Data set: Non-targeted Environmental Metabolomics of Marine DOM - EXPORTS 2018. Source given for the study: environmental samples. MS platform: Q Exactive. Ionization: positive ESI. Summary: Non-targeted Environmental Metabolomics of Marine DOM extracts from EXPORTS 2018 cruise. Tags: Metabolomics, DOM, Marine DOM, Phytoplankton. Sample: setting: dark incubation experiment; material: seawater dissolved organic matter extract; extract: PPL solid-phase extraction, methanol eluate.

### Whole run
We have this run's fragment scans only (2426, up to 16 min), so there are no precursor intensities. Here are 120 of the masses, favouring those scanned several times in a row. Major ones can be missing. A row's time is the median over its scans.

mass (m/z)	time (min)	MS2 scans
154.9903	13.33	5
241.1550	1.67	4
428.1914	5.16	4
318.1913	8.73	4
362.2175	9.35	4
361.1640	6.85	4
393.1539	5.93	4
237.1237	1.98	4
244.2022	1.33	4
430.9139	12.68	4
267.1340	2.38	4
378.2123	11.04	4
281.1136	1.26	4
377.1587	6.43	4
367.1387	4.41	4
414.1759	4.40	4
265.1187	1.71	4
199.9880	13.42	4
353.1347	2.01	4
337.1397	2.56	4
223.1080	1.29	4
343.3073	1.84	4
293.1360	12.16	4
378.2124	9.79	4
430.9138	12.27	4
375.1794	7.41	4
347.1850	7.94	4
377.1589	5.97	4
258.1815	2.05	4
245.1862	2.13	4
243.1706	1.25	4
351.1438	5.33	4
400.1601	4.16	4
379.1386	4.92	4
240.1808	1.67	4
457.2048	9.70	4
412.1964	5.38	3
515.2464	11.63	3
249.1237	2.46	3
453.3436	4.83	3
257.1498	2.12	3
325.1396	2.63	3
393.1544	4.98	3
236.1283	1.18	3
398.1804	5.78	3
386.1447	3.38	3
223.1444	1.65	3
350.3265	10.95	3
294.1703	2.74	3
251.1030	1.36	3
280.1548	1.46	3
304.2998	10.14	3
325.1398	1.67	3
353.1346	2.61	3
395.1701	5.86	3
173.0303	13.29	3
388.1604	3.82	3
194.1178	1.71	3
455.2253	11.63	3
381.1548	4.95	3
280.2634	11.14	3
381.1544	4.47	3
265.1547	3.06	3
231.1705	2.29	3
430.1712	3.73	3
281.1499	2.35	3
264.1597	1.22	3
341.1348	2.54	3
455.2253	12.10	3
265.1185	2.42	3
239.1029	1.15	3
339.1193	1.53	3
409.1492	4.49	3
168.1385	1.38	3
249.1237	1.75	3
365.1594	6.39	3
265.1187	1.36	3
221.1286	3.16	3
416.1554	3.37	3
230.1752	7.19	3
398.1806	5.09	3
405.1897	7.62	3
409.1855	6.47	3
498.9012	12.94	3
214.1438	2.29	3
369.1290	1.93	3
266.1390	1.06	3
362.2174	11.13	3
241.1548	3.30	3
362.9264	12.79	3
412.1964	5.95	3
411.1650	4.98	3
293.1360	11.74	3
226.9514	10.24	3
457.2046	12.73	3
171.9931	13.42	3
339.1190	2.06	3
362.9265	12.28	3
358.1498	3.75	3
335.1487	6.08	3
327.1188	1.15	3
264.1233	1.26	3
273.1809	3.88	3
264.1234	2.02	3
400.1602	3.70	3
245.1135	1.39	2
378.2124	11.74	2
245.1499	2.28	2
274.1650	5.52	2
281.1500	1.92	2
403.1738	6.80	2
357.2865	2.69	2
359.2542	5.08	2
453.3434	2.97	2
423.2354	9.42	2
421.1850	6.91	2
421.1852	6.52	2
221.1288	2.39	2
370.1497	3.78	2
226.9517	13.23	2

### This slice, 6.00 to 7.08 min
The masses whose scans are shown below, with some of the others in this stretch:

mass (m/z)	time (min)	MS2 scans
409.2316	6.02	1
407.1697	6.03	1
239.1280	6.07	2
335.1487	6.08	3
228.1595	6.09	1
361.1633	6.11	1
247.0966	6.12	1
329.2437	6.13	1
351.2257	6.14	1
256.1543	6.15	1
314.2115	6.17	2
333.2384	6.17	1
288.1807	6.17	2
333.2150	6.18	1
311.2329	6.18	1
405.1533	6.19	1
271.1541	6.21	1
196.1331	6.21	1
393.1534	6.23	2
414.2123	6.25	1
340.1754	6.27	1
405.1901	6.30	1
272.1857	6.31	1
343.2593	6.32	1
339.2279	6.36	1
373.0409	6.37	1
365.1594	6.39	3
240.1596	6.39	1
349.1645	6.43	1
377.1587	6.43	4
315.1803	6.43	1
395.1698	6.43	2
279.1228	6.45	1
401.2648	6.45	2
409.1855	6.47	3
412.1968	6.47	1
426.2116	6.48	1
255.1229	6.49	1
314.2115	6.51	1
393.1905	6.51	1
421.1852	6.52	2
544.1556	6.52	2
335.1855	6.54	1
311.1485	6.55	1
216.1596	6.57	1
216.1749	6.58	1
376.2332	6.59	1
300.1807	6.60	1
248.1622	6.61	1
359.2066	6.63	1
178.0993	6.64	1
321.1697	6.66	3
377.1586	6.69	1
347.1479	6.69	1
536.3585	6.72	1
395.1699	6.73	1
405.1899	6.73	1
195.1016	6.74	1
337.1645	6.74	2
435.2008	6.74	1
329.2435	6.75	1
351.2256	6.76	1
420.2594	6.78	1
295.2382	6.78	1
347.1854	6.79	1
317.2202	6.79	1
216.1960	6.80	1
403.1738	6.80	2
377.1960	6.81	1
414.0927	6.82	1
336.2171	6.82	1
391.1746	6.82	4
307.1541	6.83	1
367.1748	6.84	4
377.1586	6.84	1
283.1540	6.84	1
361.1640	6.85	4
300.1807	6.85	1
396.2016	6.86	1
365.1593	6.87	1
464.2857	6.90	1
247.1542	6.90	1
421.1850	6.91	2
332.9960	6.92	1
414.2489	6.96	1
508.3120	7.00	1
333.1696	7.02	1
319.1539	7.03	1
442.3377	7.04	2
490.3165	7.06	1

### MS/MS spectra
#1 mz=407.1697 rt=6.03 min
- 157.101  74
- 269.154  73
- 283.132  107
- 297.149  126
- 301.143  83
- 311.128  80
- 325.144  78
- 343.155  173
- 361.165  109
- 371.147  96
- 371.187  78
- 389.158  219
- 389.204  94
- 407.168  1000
Ion C21H27O8+, likely [M+H]+ of C21H26O8; structure open. Confidence 0.80.
Fragment ions:
  m/z 157.101 C12H13+
  m/z 269.154 C18H21O2+
  m/z 283.132 C18H19O3+
  m/z 297.149 C19H21O3+
  m/z 301.143 C18H21O4+
  m/z 311.128 C19H19O4+
  m/z 325.144 C20H21O4+
  m/z 343.155 C20H23O5+ (CH2O2 + H2O lost)
  m/z 361.165 C20H25O6+ (CH2O2 lost)
  m/z 407.168 C21H27O8+ (precursor)

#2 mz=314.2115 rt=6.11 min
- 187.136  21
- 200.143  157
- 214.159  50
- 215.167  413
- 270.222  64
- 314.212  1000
Composition C20H28NO2+; not identified further. A better scan would help confirm this. Confidence 0.92.
Fragment ions:
  m/z 200.143 C14H18N+
  m/z 214.159 C15H20N+
  m/z 215.167 C15H21N+•
  m/z 270.222 C19H28N+ (CO2 lost)
  m/z 314.212 C20H28NO2+ (precursor)

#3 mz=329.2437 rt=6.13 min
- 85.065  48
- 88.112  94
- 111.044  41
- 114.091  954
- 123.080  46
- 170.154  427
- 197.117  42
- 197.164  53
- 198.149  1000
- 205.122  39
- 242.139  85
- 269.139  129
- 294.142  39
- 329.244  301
Ion C17H33N2O4+, likely [M+H]+ of C17H32N2O4; structure open. Confidence 0.96.
Fragment ions:
  m/z 85.065 C5H9O+
  m/z 88.112 C5H14N+
  m/z 111.044 C6H7O2+
  m/z 114.091 C6H12NO+
  m/z 123.080 C8H11O+
  m/z 170.154 C10H20NO+
  m/z 197.117 C11H17O3+
  m/z 197.164 C11H21N2O+
  m/z 198.149 C11H20NO2+
  m/z 242.139 C12H20NO4+ (C5H13N lost)
  m/z 329.244 C17H33N2O4+ (precursor)
Chance of each structure for C17H32N2O4 [M+H]+:
  CCCCCNC(=O)CCCCC(=O)NCCCCCC(=O)O (in silico): 0.21
  other: 0.79

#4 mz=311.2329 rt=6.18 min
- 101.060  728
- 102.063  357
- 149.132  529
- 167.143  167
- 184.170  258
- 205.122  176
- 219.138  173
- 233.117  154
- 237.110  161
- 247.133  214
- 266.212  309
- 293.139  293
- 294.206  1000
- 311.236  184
Tentative composition C17H31N2O3+. Confidence 0.82.
Fragment ions:
  m/z 101.060 C5H9O2+
  m/z 149.132 C11H17+
  m/z 167.143 C11H19O+
  m/z 184.170 C11H22NO+
  m/z 219.138 C14H19O2+
  m/z 266.212 C16H28NO2+ (CH3NO lost)
  m/z 294.206 C17H28NO3+ (NH3 lost)
  m/z 311.236 C17H31N2O3+ (precursor)

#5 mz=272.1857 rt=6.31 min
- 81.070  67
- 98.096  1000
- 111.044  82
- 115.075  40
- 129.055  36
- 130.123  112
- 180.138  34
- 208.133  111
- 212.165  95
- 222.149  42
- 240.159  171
Ion C14H26NO4+, likely [M+H]+ of C14H25NO4; structure open. Confidence 0.86.
Fragment ions:
  m/z 81.070 C6H9+
  m/z 98.096 C6H12N+
  m/z 111.044 C6H7O2+
  m/z 130.123 C7H16NO+
  m/z 208.133 C12H18NO2+
  m/z 212.165 C12H22NO2+ (C2H4O2 lost)
  m/z 222.149 C13H20NO2+
  m/z 240.159 C13H22NO3+ (CH4O lost)

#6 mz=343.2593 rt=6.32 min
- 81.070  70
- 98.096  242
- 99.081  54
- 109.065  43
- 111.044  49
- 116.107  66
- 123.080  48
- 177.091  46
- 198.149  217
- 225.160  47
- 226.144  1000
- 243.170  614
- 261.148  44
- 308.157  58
Tentative composition C18H35N2O4+. Confidence 0.85.
Fragment ions:
  m/z 81.070 C6H9+
  m/z 98.096 C6H12N+
  m/z 99.081 C6H11O+
  m/z 109.065 C7H9O+
  m/z 111.044 C6H7O2+
  m/z 116.107 C6H14NO+
  m/z 123.080 C8H11O+
  m/z 177.091 C11H13O2+
  m/z 198.149 C11H20NO2+
  m/z 225.160 C12H21N2O2+
  m/z 226.144 C12H20NO3+
  m/z 243.170 C12H23N2O3+

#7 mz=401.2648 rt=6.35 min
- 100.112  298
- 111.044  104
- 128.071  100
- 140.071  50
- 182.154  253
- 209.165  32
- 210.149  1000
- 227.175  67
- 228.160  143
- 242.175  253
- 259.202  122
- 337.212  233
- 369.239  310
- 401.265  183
Ion C20H37N2O6+, likely [M+H]+ of C20H36N2O6; structure open. Confidence 1.00.
Fragment ions:
  m/z 100.112 C6H14N+
  m/z 111.044 C6H7O2+
  m/z 128.071 C6H10NO2+
  m/z 140.071 C7H10NO2+
  m/z 182.154 C11H20NO+
  m/z 210.149 C12H20NO2+
  m/z 227.175 C12H23N2O2+
  m/z 228.160 C12H22NO3+
  m/z 242.175 C13H24NO3+
  m/z 259.202 C13H27N2O3+
  m/z 337.212 C18H29N2O4+
  m/z 369.239 C19H33N2O5+ (CH4O lost)
  m/z 401.265 C20H37N2O6+ (precursor)
Chance of each structure for C20H36N2O6 [M+H]+:
  COC(=O)CCCCC(=O)NCCCCCCNC(=O)CCCCC(=O)OC: 0.24
  O=C(O)CCCCCC(=O)NCCCCCCNC(=O)CCCCCC(=O)O: 0.03
  other: 0.73

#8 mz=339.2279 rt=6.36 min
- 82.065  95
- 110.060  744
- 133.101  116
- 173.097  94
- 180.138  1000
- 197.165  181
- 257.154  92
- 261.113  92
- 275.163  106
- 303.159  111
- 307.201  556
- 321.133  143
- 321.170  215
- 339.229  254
Ion C18H31N2O4+, likely [M+H]+ of C18H30N2O4; structure open. Confidence 0.83.
Fragment ions:
  m/z 82.065 C5H8N+
  m/z 110.060 C6H8NO+
  m/z 133.101 C10H13+
  m/z 173.097 C12H13O+
  m/z 180.138 C11H18NO+
  m/z 197.165 C11H21N2O+
  m/z 257.154 C17H21O2+
  m/z 275.163 C17H23O3+
  m/z 307.201 C17H27N2O3+ (CH4O lost)
  m/z 339.229 C18H31N2O4+ (precursor)

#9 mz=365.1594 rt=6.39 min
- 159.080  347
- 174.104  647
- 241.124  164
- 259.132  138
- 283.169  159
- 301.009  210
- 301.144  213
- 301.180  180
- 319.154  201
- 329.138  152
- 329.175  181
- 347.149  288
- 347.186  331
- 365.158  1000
Ion C19H25O7+, likely [M+H]+ of C19H24O7; structure open. Confidence 0.75.
Fragment ions:
  m/z 159.080 C11H11O+
  m/z 174.104 C12H14O+•
  m/z 259.132 C16H19O3+
  m/z 301.144 C18H21O4+ (CH2O2 + H2O lost)
  m/z 319.154 C18H23O5+ (CH2O2 lost)
  m/z 329.138 C19H21O5+ (2 H2O lost)
  m/z 347.149 C19H23O6+ (H2O lost)
  m/z 365.158 C19H25O7+ (precursor)

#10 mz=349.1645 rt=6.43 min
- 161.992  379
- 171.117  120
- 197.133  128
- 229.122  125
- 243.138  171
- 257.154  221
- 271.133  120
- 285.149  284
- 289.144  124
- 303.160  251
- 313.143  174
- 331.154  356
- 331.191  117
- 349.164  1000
Ion C19H25O6+, likely [M+H]+ of C19H24O6; structure open. Confidence 0.87.
Fragment ions:
  m/z 171.117 C13H15+
  m/z 197.133 C15H17+
  m/z 229.122 C15H17O2+
  m/z 243.138 C16H19O2+
  m/z 257.154 C17H21O2+ (C2H4O4 lost)
  m/z 271.133 C17H19O3+ (C2H6O3 lost)
  m/z 285.149 C18H21O3+ (CH2O2 + H2O lost)
  m/z 289.144 C17H21O4+ (C2H4O2 lost)
  m/z 303.160 C18H23O4+ (CH2O2 lost)
  m/z 313.143 C19H21O4+ (2 H2O lost)
  m/z 331.154 C19H23O5+ (H2O lost)
  m/z 349.164 C19H25O6+ (precursor)

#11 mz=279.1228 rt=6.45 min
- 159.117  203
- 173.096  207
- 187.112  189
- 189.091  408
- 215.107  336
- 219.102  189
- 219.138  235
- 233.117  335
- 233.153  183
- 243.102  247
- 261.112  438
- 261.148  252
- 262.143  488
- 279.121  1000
Composition C15H19O5+; not identified further. Confidence 1.00.
Fragment ions:
  m/z 159.117 C12H15+
  m/z 173.096 C12H13O+
  m/z 187.112 C13H15O+ (C2H4O4 lost)
  m/z 189.091 C12H13O2+ (C3H6O3 lost)
  m/z 215.107 C14H15O2+ (CH2O2 + H2O lost)
  m/z 219.102 C13H15O3+ (C2H4O2 lost)
  m/z 233.117 C14H17O3+ (CH2O2 lost)
  m/z 243.102 C15H15O3+ (2 H2O lost)
  m/z 261.112 C15H17O4+ (H2O lost)
  m/z 279.121 C15H19O5+ (precursor)

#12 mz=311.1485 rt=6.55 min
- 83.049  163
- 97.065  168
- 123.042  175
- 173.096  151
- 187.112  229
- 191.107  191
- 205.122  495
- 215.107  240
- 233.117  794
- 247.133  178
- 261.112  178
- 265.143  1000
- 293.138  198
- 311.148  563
Ion C16H23O6+, likely [M+H]+ of C16H22O6; structure open. Confidence 0.97.
Fragment ions:
  m/z 83.049 C5H7O+
  m/z 97.065 C6H9O+
  m/z 173.096 C12H13O+
  m/z 187.112 C13H15O+
  m/z 191.107 C12H15O2+
  m/z 205.122 C13H17O2+
  m/z 215.107 C14H15O2+
  m/z 233.117 C14H17O3+ (C2H6O3 lost)
  m/z 247.133 C15H19O3+ (CH2O2 + H2O lost)
  m/z 261.112 C15H17O4+
  m/z 265.143 C15H21O4+ (CH2O2 lost)
  m/z 293.138 C16H21O5+ (H2O lost)
  m/z 311.148 C16H23O6+ (precursor)

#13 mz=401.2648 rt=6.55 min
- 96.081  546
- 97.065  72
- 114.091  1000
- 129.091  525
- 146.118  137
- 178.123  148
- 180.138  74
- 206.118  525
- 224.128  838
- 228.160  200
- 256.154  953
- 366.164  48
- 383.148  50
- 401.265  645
[M+H]+ of C20H36N2O6; best candidate, uncertain: COC(=O)CCCCCNC(=O)CCCCC(=O)NCCCCCC(=O)OC. Confidence 0.62.
Fragment ions:
  m/z 96.081 C6H10N+
  m/z 97.065 C6H9O+
  m/z 114.091 C6H12NO+
  m/z 129.091 C7H13O2+
  m/z 146.118 C7H16NO2+
  m/z 178.123 C11H16NO+
  m/z 180.138 C11H18NO+
  m/z 206.118 C12H16NO2+
  m/z 224.128 C12H18NO3+
  m/z 228.160 C12H22NO3+
  m/z 256.154 C13H22NO4+
  m/z 401.265 C20H37N2O6+ (precursor)
Chance of each structure for C20H36N2O6 [M+H]+:
  COC(=O)CCCCCNC(=O)CCCCC(=O)NCCCCCC(=O)OC: 0.62
  other: 0.38

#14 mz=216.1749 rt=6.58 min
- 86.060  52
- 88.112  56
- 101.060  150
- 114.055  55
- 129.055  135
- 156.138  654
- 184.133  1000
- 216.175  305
Unknown.

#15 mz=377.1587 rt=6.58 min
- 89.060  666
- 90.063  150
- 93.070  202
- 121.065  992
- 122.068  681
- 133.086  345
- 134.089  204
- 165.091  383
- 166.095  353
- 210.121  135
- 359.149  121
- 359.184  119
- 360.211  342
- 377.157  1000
Tentative composition C20H25O7+. A better scan would help confirm this. Confidence 0.81.
Fragment ions:
  m/z 89.060 C4H9O2+
  m/z 93.070 C7H9+
  m/z 121.065 C8H9O+
  m/z 133.086 C6H13O3+
  m/z 165.091 C10H13O2+
  m/z 359.149 C20H23O6+ (H2O lost)
  m/z 377.157 C20H25O7+ (precursor)

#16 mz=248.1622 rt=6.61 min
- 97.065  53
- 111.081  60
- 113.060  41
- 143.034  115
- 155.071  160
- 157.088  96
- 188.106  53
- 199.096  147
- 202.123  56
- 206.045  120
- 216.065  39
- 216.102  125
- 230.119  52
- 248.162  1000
Composition C13H23NNaO2+; not identified further. Another ion of the same compound would help confirm this.

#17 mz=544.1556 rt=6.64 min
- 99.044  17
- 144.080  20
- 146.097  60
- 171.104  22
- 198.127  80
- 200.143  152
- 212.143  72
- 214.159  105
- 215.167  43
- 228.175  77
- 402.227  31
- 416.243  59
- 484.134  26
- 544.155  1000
Losses from the precursor: C2H4O2 to 484.134. Low-mass fragments fit 146.097 C10H12N+, 144.080 C10H10N+, 99.044 C5H7O2+.

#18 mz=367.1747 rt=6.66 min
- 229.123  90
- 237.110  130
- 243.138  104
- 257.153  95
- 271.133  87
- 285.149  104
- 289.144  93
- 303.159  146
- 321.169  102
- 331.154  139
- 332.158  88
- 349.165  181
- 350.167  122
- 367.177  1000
Ion C19H27O7+, likely [M+H]+ of C19H26O7; structure open. Confidence 0.92.
Fragment ions:
  m/z 229.123 C15H17O2+
  m/z 243.138 C16H19O2+
  m/z 257.153 C17H21O2+
  m/z 271.133 C17H19O3+
  m/z 285.149 C18H21O3+
  m/z 289.144 C17H21O4+ (C2H6O3 lost)
  m/z 303.159 C18H23O4+ (CH2O2 + H2O lost)
  m/z 321.169 C18H25O5+ (CH2O2 lost)
  m/z 331.154 C19H23O5+ (2 H2O lost)
  m/z 349.165 C19H25O6+ (H2O lost)
  m/z 367.177 C19H27O7+ (precursor)

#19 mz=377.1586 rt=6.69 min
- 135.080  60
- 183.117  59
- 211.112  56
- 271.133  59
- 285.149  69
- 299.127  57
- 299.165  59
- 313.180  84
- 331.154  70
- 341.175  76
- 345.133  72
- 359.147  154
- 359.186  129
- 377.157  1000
Losses from the precursor: H2O to 359.147, CH4O to 345.133, CH2O2 to 331.154. Low-mass fragments fit 135.080 C9H11O+.

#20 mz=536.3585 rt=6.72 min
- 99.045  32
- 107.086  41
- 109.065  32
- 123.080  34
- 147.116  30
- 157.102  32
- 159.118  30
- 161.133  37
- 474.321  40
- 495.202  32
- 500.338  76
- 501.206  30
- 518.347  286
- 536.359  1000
Composition C30H50NO7+; not identified further. Confidence 0.92.
Fragment ions:
  m/z 99.045 C5H7O2+
  m/z 107.086 C8H11+
  m/z 109.065 C7H9O+
  m/z 123.080 C8H11O+
  m/z 147.116 C11H15+
  m/z 157.102 C12H13+
  m/z 161.133 C12H17+
  m/z 474.321 C28H44NO5+ (C2H6O2 lost)
  m/z 500.338 C30H46NO5+ (2 H2O lost)
  m/z 518.347 C30H48NO6+ (H2O lost)
  m/z 536.359 C30H50NO7+ (precursor)

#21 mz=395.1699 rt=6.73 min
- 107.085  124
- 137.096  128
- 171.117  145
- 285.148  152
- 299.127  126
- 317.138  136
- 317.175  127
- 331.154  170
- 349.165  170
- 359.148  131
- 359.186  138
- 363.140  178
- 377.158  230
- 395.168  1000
Ion C20H27O8+, likely [M+H]+ of C20H26O8; structure open. Confidence 0.83.
Fragment ions:
  m/z 107.085 C8H11+
  m/z 137.096 C9H13O+
  m/z 171.117 C13H15+
  m/z 285.148 C18H21O3+
  m/z 317.138 C18H21O5+ (C2H6O3 lost)
  m/z 317.175 C19H25O4+ (CH2O4 lost)
  m/z 331.154 C19H23O5+ (CH2O2 + H2O lost)
  m/z 349.165 C19H25O6+ (CH2O2 lost)
  m/z 359.148 C20H23O6+ (2 H2O lost)
  m/z 395.168 C20H27O8+ (precursor)

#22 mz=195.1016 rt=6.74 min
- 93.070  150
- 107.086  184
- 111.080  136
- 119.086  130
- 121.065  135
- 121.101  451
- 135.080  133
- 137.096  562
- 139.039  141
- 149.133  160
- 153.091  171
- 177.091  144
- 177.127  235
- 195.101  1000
Ion C11H15O3+, likely [M+H]+ of C11H14O3; structure open. Confidence 0.92.
Fragment ions:
  m/z 93.070 C7H9+
  m/z 107.086 C8H11+ (C3H4O3 lost)
  m/z 111.080 C7H11O+ (C4H4O2 lost)
  m/z 119.086 C9H11+ (C2H4O3 lost)
  m/z 121.065 C8H9O+ (C3H6O2 lost)
  m/z 121.101 C9H13+ (C2H2O3 lost)
  m/z 135.080 C9H11O+ (C2H4O2 lost)
  m/z 137.096 C9H13O+ (C2H2O2 lost)
  m/z 139.039 C7H7O3+ (C4H8 lost)
  m/z 153.091 C9H13O2+ (C2H2O lost)
  m/z 177.091 C11H13O2+ (H2O lost)
  m/z 195.101 C11H15O3+ (precursor)

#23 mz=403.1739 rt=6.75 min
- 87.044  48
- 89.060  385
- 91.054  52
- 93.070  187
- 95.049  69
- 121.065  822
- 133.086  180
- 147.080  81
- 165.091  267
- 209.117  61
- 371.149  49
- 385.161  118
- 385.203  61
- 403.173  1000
Tentative composition C22H27O7+. A better scan would help confirm this. Confidence 0.73.
Fragment ions:
  m/z 87.044 C4H7O2+
  m/z 89.060 C4H9O2+
  m/z 91.054 C7H7+
  m/z 93.070 C7H9+
  m/z 95.049 C6H7O+
  m/z 121.065 C8H9O+
  m/z 133.086 C6H13O3+
  m/z 147.080 C10H11O+
  m/z 165.091 C10H13O2+
  m/z 209.117 C12H17O3+
  m/z 371.149 C21H23O6+ (CH4O lost)
  m/z 403.173 C22H27O7+ (precursor)

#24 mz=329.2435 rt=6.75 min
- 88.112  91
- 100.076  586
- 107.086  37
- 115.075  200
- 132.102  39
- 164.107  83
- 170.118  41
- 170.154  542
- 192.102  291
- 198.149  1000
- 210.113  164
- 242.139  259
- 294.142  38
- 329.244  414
Ion C17H33N2O4+, likely [M+H]+ of C17H32N2O4; structure open. Confidence 0.96.
Fragment ions:
  m/z 88.112 C5H14N+
  m/z 100.076 C5H10NO+
  m/z 115.075 C6H11O2+
  m/z 164.107 C10H14NO+
  m/z 170.118 C9H16NO2+
  m/z 170.154 C10H20NO+
  m/z 198.149 C11H20NO2+
  m/z 242.139 C12H20NO4+ (C5H13N lost)
  m/z 329.244 C17H33N2O4+ (precursor)

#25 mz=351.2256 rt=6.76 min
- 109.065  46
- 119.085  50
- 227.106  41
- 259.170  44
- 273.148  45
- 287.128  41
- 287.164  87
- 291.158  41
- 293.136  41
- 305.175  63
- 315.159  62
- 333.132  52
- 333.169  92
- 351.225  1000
Appears at about the same time as scan 24, and the two masses fit one molecule, C17H32N2O4, as [M+H]+ there and [M+Na]+ here. So this ion is probably C17H32N2NaO4+.

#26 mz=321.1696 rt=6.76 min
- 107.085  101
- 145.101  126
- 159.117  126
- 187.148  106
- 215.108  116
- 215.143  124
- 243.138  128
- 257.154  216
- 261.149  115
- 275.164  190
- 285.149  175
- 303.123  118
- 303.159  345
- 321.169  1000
Composition C18H25O5+; not identified further. Confidence 1.00.
Fragment ions:
  m/z 107.085 C8H11+
  m/z 145.101 C11H13+
  m/z 159.117 C12H15+
  m/z 187.148 C14H19+
  m/z 215.143 C15H19O+
  m/z 243.138 C16H19O2+ (C2H6O3 lost)
  m/z 257.154 C17H21O2+ (CH2O2 + H2O lost)
  m/z 261.149 C16H21O3+ (C2H4O2 lost)
  m/z 275.164 C17H23O3+ (CH2O2 lost)
  m/z 285.149 C18H21O3+ (2 H2O lost)
  m/z 303.159 C18H23O4+ (H2O lost)
  m/z 321.169 C18H25O5+ (precursor)

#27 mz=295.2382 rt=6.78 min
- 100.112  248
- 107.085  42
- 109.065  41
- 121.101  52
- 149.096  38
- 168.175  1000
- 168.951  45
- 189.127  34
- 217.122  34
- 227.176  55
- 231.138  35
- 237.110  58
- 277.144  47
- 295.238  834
Composition C17H31N2O2+; not identified further. Confidence 0.97.
Fragment ions:
  m/z 100.112 C6H14N+
  m/z 107.085 C8H11+
  m/z 109.065 C7H9O+
  m/z 121.101 C9H13+
  m/z 168.175 C11H22N+
  m/z 227.176 C12H23N2O2+ (C5H8 lost)
  m/z 295.238 C17H31N2O2+ (precursor)

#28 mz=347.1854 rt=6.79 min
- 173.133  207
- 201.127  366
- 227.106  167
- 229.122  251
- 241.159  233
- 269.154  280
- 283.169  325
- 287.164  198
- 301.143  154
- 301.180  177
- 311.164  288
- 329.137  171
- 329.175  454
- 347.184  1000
Composition C20H27O5+; not identified further. Confidence 1.00.
Fragment ions:
  m/z 173.133 C13H17+
  m/z 201.127 C14H17O+
  m/z 227.106 C15H15O2+
  m/z 229.122 C15H17O2+
  m/z 241.159 C17H21O+
  m/z 269.154 C18H21O2+ (C2H6O3 lost)
  m/z 283.169 C19H23O2+ (CH2O2 + H2O lost)
  m/z 287.164 C18H23O3+ (C2H4O2 lost)
  m/z 301.143 C18H21O4+ (C2H6O lost)
  m/z 301.180 C19H25O3+ (CH2O2 lost)
  m/z 311.164 C20H23O3+ (2 H2O lost)
  m/z 329.175 C20H25O4+ (H2O lost)
  m/z 347.184 C20H27O5+ (precursor)

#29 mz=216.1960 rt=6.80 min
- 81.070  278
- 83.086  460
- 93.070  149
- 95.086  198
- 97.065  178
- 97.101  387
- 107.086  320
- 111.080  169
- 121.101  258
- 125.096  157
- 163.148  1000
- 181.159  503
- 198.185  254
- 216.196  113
Composition C12H26NO2+; not identified further. Confidence 1.00.
Fragment ions:
  m/z 81.070 C6H9+
  m/z 83.086 C6H11+
  m/z 93.070 C7H9+
  m/z 95.086 C7H11+
  m/z 97.065 C6H9O+
  m/z 97.101 C7H13+
  m/z 107.086 C8H11+
  m/z 111.080 C7H11O+
  m/z 121.101 C9H13+
  m/z 163.148 C12H19+ (2 H2O + NH3 lost)
  m/z 181.159 C12H21O+ (H2O + NH3 lost)
  m/z 198.185 C12H24NO+ (H2O lost)
  m/z 216.196 C12H26NO2+ (precursor)

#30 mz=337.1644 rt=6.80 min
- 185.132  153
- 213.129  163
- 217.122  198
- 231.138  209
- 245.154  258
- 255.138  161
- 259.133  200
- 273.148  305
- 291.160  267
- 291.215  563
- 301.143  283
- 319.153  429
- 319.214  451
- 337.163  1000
Ion C18H25O6+, likely [M+H]+ of C18H24O6; structure open. Confidence 0.96.
Fragment ions:
  m/z 185.132 C14H17+
  m/z 217.122 C14H17O2+
  m/z 231.138 C15H19O2+
  m/z 245.154 C16H21O2+ (C2H4O4 lost)
  m/z 255.138 C17H19O2+
  m/z 259.133 C16H19O3+ (C2H6O3 lost)
  m/z 273.148 C17H21O3+ (CH2O2 + H2O lost)
  m/z 291.160 C17H23O4+ (CH2O2 lost)
  m/z 301.143 C18H21O4+ (2 H2O lost)
  m/z 319.153 C18H23O5+ (H2O lost)
  m/z 337.163 C18H25O6+ (precursor)

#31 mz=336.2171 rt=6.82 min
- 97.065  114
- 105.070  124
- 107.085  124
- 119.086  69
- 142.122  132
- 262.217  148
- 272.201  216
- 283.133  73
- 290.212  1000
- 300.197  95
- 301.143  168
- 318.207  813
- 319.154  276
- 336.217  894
Composition C19H30NO4+; not identified further. Confidence 1.00.
Fragment ions:
  m/z 97.065 C6H9O+
  m/z 105.070 C8H9+
  m/z 107.085 C8H11+
  m/z 119.086 C9H11+
  m/z 142.122 C8H16NO+
  m/z 262.217 C17H28NO+ (C2H2O3 lost)
  m/z 272.201 C18H26NO+ (CH2O2 + H2O lost)
  m/z 290.212 C18H28NO2+ (CH2O2 lost)
  m/z 318.207 C19H28NO3+ (H2O lost)
  m/z 336.217 C19H30NO4+ (precursor)

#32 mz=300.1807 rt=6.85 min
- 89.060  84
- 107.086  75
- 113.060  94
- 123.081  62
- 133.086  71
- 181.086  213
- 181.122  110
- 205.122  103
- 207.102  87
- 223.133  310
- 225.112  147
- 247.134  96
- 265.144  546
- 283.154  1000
Ion C15H26NO5+, likely [M+NH4]+ of C15H22O5; structure open. Confidence 0.97.
Fragment ions:
  m/z 89.060 C4H9O2+
  m/z 107.086 C8H11+
  m/z 113.060 C6H9O2+
  m/z 123.081 C8H11O+
  m/z 133.086 C6H13O3+
  m/z 181.086 C10H13O3+
  m/z 181.122 C11H17O2+
  m/z 205.122 C13H17O2+
  m/z 207.102 C12H15O3+
  m/z 223.133 C13H19O3+ (C2H7NO2 lost)
  m/z 225.112 C12H17O4+ (C3H9NO lost)
  m/z 247.134 C15H19O3+ (2 H2O + NH3 lost)
  m/z 265.144 C15H21O4+ (H2O + NH3 lost)
  m/z 283.154 C15H23O5+ (NH3 lost)

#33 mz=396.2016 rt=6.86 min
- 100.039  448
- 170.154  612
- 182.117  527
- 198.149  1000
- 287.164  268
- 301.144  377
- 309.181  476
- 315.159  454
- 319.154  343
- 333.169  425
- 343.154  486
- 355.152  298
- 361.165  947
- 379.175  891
Composition C20H30NO7+; not identified further. Confidence 1.00.
Fragment ions:
  m/z 170.154 C10H20NO+
  m/z 182.117 C10H16NO2+
  m/z 198.149 C11H20NO2+
  m/z 287.164 C18H23O3+
  m/z 301.144 C18H21O4+
  m/z 315.159 C19H23O4+
  m/z 319.154 C18H23O5+ (C2H7NO2 lost)
  m/z 333.169 C19H25O5+ (CH5NO2 lost)
  m/z 343.154 C20H23O5+ (2 H2O + NH3 lost)
  m/z 361.165 C20H25O6+ (H2O + NH3 lost)
  m/z 379.175 C20H27O7+ (NH3 lost)

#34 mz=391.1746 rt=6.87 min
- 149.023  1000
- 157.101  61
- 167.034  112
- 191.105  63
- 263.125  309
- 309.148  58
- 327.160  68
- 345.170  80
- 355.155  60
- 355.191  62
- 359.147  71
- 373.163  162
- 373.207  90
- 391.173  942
Ion C21H27O7+, likely [M+H]+ of C21H26O7; structure open. Confidence 0.79.
Fragment ions:
  m/z 149.023 C8H5O3+
  m/z 157.101 C12H13+
  m/z 167.034 C8H7O4+
  m/z 309.148 C20H21O3+
  m/z 327.160 C20H23O4+ (CH2O2 + H2O lost)
  m/z 345.170 C20H25O5+ (CH2O2 lost)
  m/z 355.155 C21H23O5+ (2 H2O lost)
  m/z 391.173 C21H27O7+ (precursor)

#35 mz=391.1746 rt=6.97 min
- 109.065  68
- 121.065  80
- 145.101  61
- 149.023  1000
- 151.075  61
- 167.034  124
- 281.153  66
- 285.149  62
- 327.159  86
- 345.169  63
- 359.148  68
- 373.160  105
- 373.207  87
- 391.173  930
Ranked ion formulas (unconfirmed): C21H27O7+, score 0.90. If right, neutral C21H26O7, [M+H]+. If C21H27O7+: assigned product ions: 359.148 C20H23O6+, 345.169 C20H25O5+, 327.159 C20H23O4+, 285.149 C18H21O3+, 281.153 C19H21O2+, 167.034 C8H7O4+, 151.075 C9H11O2+, 149.023 C8H5O3+, 145.101 C11H13+, 121.065 C8H9O+, 109.065 C7H9O+.

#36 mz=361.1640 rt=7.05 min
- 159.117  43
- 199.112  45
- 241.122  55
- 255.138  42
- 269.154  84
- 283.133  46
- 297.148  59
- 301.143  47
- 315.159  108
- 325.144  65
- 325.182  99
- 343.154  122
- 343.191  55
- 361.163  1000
Ion C20H25O6+, likely [M+H]+ of C20H24O6; structure open. Confidence 0.74.
Fragment ions:
  m/z 159.117 C12H15+
  m/z 199.112 C14H15O+
  m/z 241.122 C16H17O2+
  m/z 255.138 C17H19O2+
  m/z 269.154 C18H21O2+ (C2H4O4 lost)
  m/z 283.133 C18H19O3+ (C2H6O3 lost)
  m/z 297.148 C19H21O3+ (CH2O2 + H2O lost)
  m/z 301.143 C18H21O4+ (C2H4O2 lost)
  m/z 315.159 C19H23O4+ (CH2O2 lost)
  m/z 325.144 C20H21O4+ (2 H2O lost)
  m/z 343.154 C20H23O5+ (H2O lost)
  m/z 361.163 C20H25O6+ (precursor)

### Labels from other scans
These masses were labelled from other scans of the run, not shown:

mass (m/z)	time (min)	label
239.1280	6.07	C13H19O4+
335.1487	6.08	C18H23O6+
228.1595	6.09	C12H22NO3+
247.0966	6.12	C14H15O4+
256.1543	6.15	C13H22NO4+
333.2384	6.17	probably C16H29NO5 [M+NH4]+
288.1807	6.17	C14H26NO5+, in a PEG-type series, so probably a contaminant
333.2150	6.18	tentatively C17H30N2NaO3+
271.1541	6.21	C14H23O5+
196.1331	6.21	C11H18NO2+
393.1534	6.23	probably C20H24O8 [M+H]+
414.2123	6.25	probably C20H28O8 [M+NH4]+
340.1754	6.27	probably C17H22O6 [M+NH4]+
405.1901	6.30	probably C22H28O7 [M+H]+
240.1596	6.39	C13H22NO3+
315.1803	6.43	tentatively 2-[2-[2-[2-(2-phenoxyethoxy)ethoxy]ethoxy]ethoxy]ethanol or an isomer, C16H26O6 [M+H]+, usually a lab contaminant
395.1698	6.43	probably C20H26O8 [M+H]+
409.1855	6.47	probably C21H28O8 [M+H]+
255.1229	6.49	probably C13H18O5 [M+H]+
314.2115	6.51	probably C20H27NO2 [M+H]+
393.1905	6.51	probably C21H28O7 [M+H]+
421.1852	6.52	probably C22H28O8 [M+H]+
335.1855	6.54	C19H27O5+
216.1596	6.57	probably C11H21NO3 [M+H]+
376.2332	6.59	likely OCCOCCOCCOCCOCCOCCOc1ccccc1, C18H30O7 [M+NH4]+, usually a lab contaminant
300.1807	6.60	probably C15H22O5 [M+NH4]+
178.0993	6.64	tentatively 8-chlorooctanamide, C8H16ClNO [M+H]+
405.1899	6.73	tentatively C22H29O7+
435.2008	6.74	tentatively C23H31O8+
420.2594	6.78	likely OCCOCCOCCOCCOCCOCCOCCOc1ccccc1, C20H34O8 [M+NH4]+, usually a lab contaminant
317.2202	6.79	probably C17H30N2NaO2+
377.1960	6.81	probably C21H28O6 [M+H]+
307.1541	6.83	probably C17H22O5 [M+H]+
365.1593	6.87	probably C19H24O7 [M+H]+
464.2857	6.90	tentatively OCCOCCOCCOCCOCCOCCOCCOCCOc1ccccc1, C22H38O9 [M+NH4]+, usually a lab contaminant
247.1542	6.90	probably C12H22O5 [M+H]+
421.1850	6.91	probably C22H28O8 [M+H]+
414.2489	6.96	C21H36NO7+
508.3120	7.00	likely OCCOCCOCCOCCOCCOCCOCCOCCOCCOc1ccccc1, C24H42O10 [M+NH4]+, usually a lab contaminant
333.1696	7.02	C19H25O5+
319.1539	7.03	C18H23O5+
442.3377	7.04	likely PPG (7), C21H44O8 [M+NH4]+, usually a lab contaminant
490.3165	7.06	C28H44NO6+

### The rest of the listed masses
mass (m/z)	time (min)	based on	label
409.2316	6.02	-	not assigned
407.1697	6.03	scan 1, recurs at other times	probably C21H26O8 [M+H]+ (perhaps background, or a peak's tail)
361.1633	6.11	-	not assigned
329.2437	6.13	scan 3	probably C17H32N2O4 [M+H]+
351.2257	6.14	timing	probably [M+Na]+ of the molecule that gives 329.2437 (C17H32N2O4)
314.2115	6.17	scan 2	probably C20H28NO2+
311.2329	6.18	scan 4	tentatively C17H31N2O3+
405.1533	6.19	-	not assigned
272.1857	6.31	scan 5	probably C14H25NO4 [M+H]+
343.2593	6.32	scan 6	tentatively C18H35N2O4+
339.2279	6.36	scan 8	probably C18H30N2O4 [M+H]+
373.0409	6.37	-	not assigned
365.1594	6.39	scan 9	probably C19H24O7 [M+H]+
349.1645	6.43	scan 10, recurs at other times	probably C19H24O6 [M+H]+ (perhaps background, or a peak's tail)
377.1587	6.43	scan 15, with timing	probably [M+H-H2O]+ of the molecule that gives 395.1698 (C20H26O8)
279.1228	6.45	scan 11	C15H19O5+
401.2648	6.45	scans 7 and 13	tentatively COC(=O)CCCCCNC(=O)CCCCC(=O)NCCCCCC(=O)OC, C20H36N2O6 [M+H]+, usually a lab contaminant
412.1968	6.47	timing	probably [M+NH4]+ of the molecule that gives 395.1698 (C20H26O8)
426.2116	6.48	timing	probably [M+NH4]+ of the molecule that gives 409.1855 (C21H28O8)
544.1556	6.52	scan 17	not assigned
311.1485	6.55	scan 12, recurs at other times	probably C16H22O6 [M+H]+ (perhaps background, or a peak's tail)
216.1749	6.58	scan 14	not assigned
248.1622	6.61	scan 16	probably C13H23NNaO2+
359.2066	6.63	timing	probably [M+H]+ of the molecule that gives 376.2332 (likely OCCOCCOCCOCCOCCOCCOc1ccccc1), usually a lab contaminant
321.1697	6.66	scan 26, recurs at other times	C18H25O5+ (perhaps background, or a peak's tail)
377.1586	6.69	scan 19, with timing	probably [M+H-H2O]+ of the molecule that gives 395.1699 (C20H26O8)
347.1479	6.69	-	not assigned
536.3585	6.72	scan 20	C30H50NO7+
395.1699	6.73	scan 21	probably C20H26O8 [M+H]+
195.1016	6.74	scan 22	probably C11H14O3 [M+H]+
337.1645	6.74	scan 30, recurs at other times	probably C18H24O6 [M+H]+ (perhaps background, or a peak's tail)
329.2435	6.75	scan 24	probably C17H32N2O4 [M+H]+
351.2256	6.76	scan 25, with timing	probably [M+Na]+ of the molecule that gives 329.2435 (C17H32N2O4)
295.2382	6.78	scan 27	C17H31N2O2+
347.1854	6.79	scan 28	C20H27O5+
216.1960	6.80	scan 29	C12H26NO2+
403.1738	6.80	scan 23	tentatively C22H27O7+
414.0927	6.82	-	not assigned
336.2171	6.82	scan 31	C19H30NO4+
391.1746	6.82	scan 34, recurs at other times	probably C21H26O7 [M+H]+ (perhaps background, or a peak's tail)
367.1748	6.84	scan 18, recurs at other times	probably C19H26O7 [M+H]+ (perhaps background, or a peak's tail)
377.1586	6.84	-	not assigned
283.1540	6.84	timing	probably [M+H]+ of the molecule that gives 300.1807 (C15H22O5)
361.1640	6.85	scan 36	probably C20H24O6 [M+H]+
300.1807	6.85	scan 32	probably C15H22O5 [M+NH4]+
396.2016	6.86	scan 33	C20H30NO7+
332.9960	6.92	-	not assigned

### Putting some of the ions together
- At 6.13 min, 2 masses probably come from one molecule, C17H32N2O4: 329.2437 [M+H]+ and 351.2257 [M+Na]+.
- At 6.43 min, 3 masses probably come from one molecule, C20H26O8: 395.1698 [M+H]+, 412.1968 [M+NH4]+ and 377.1587 [M+H-H2O]+.
- At 6.47 min, 2 masses probably come from one molecule, C21H28O8: 409.1855 [M+H]+ and 426.2116 [M+NH4]+.
- At 6.59 min, 2 masses probably come from one molecule, likely OCCOCCOCCOCCOCCOCCOc1ccccc1 (C18H30O7), usually a lab contaminant: 376.2332 [M+NH4]+ and 359.2066 [M+H]+.
- At 6.73 min, 2 masses probably come from one molecule, C20H26O8: 395.1699 [M+H]+ and 377.1586 [M+H-H2O]+.
- At 6.75 min, 2 masses probably come from one molecule, C17H32N2O4: 329.2435 [M+H]+ and 351.2256 [M+Na]+.
- At 6.85 min, 2 masses probably come from one molecule, C15H22O5: 300.1807 [M+NH4]+ and 283.1540 [M+H]+.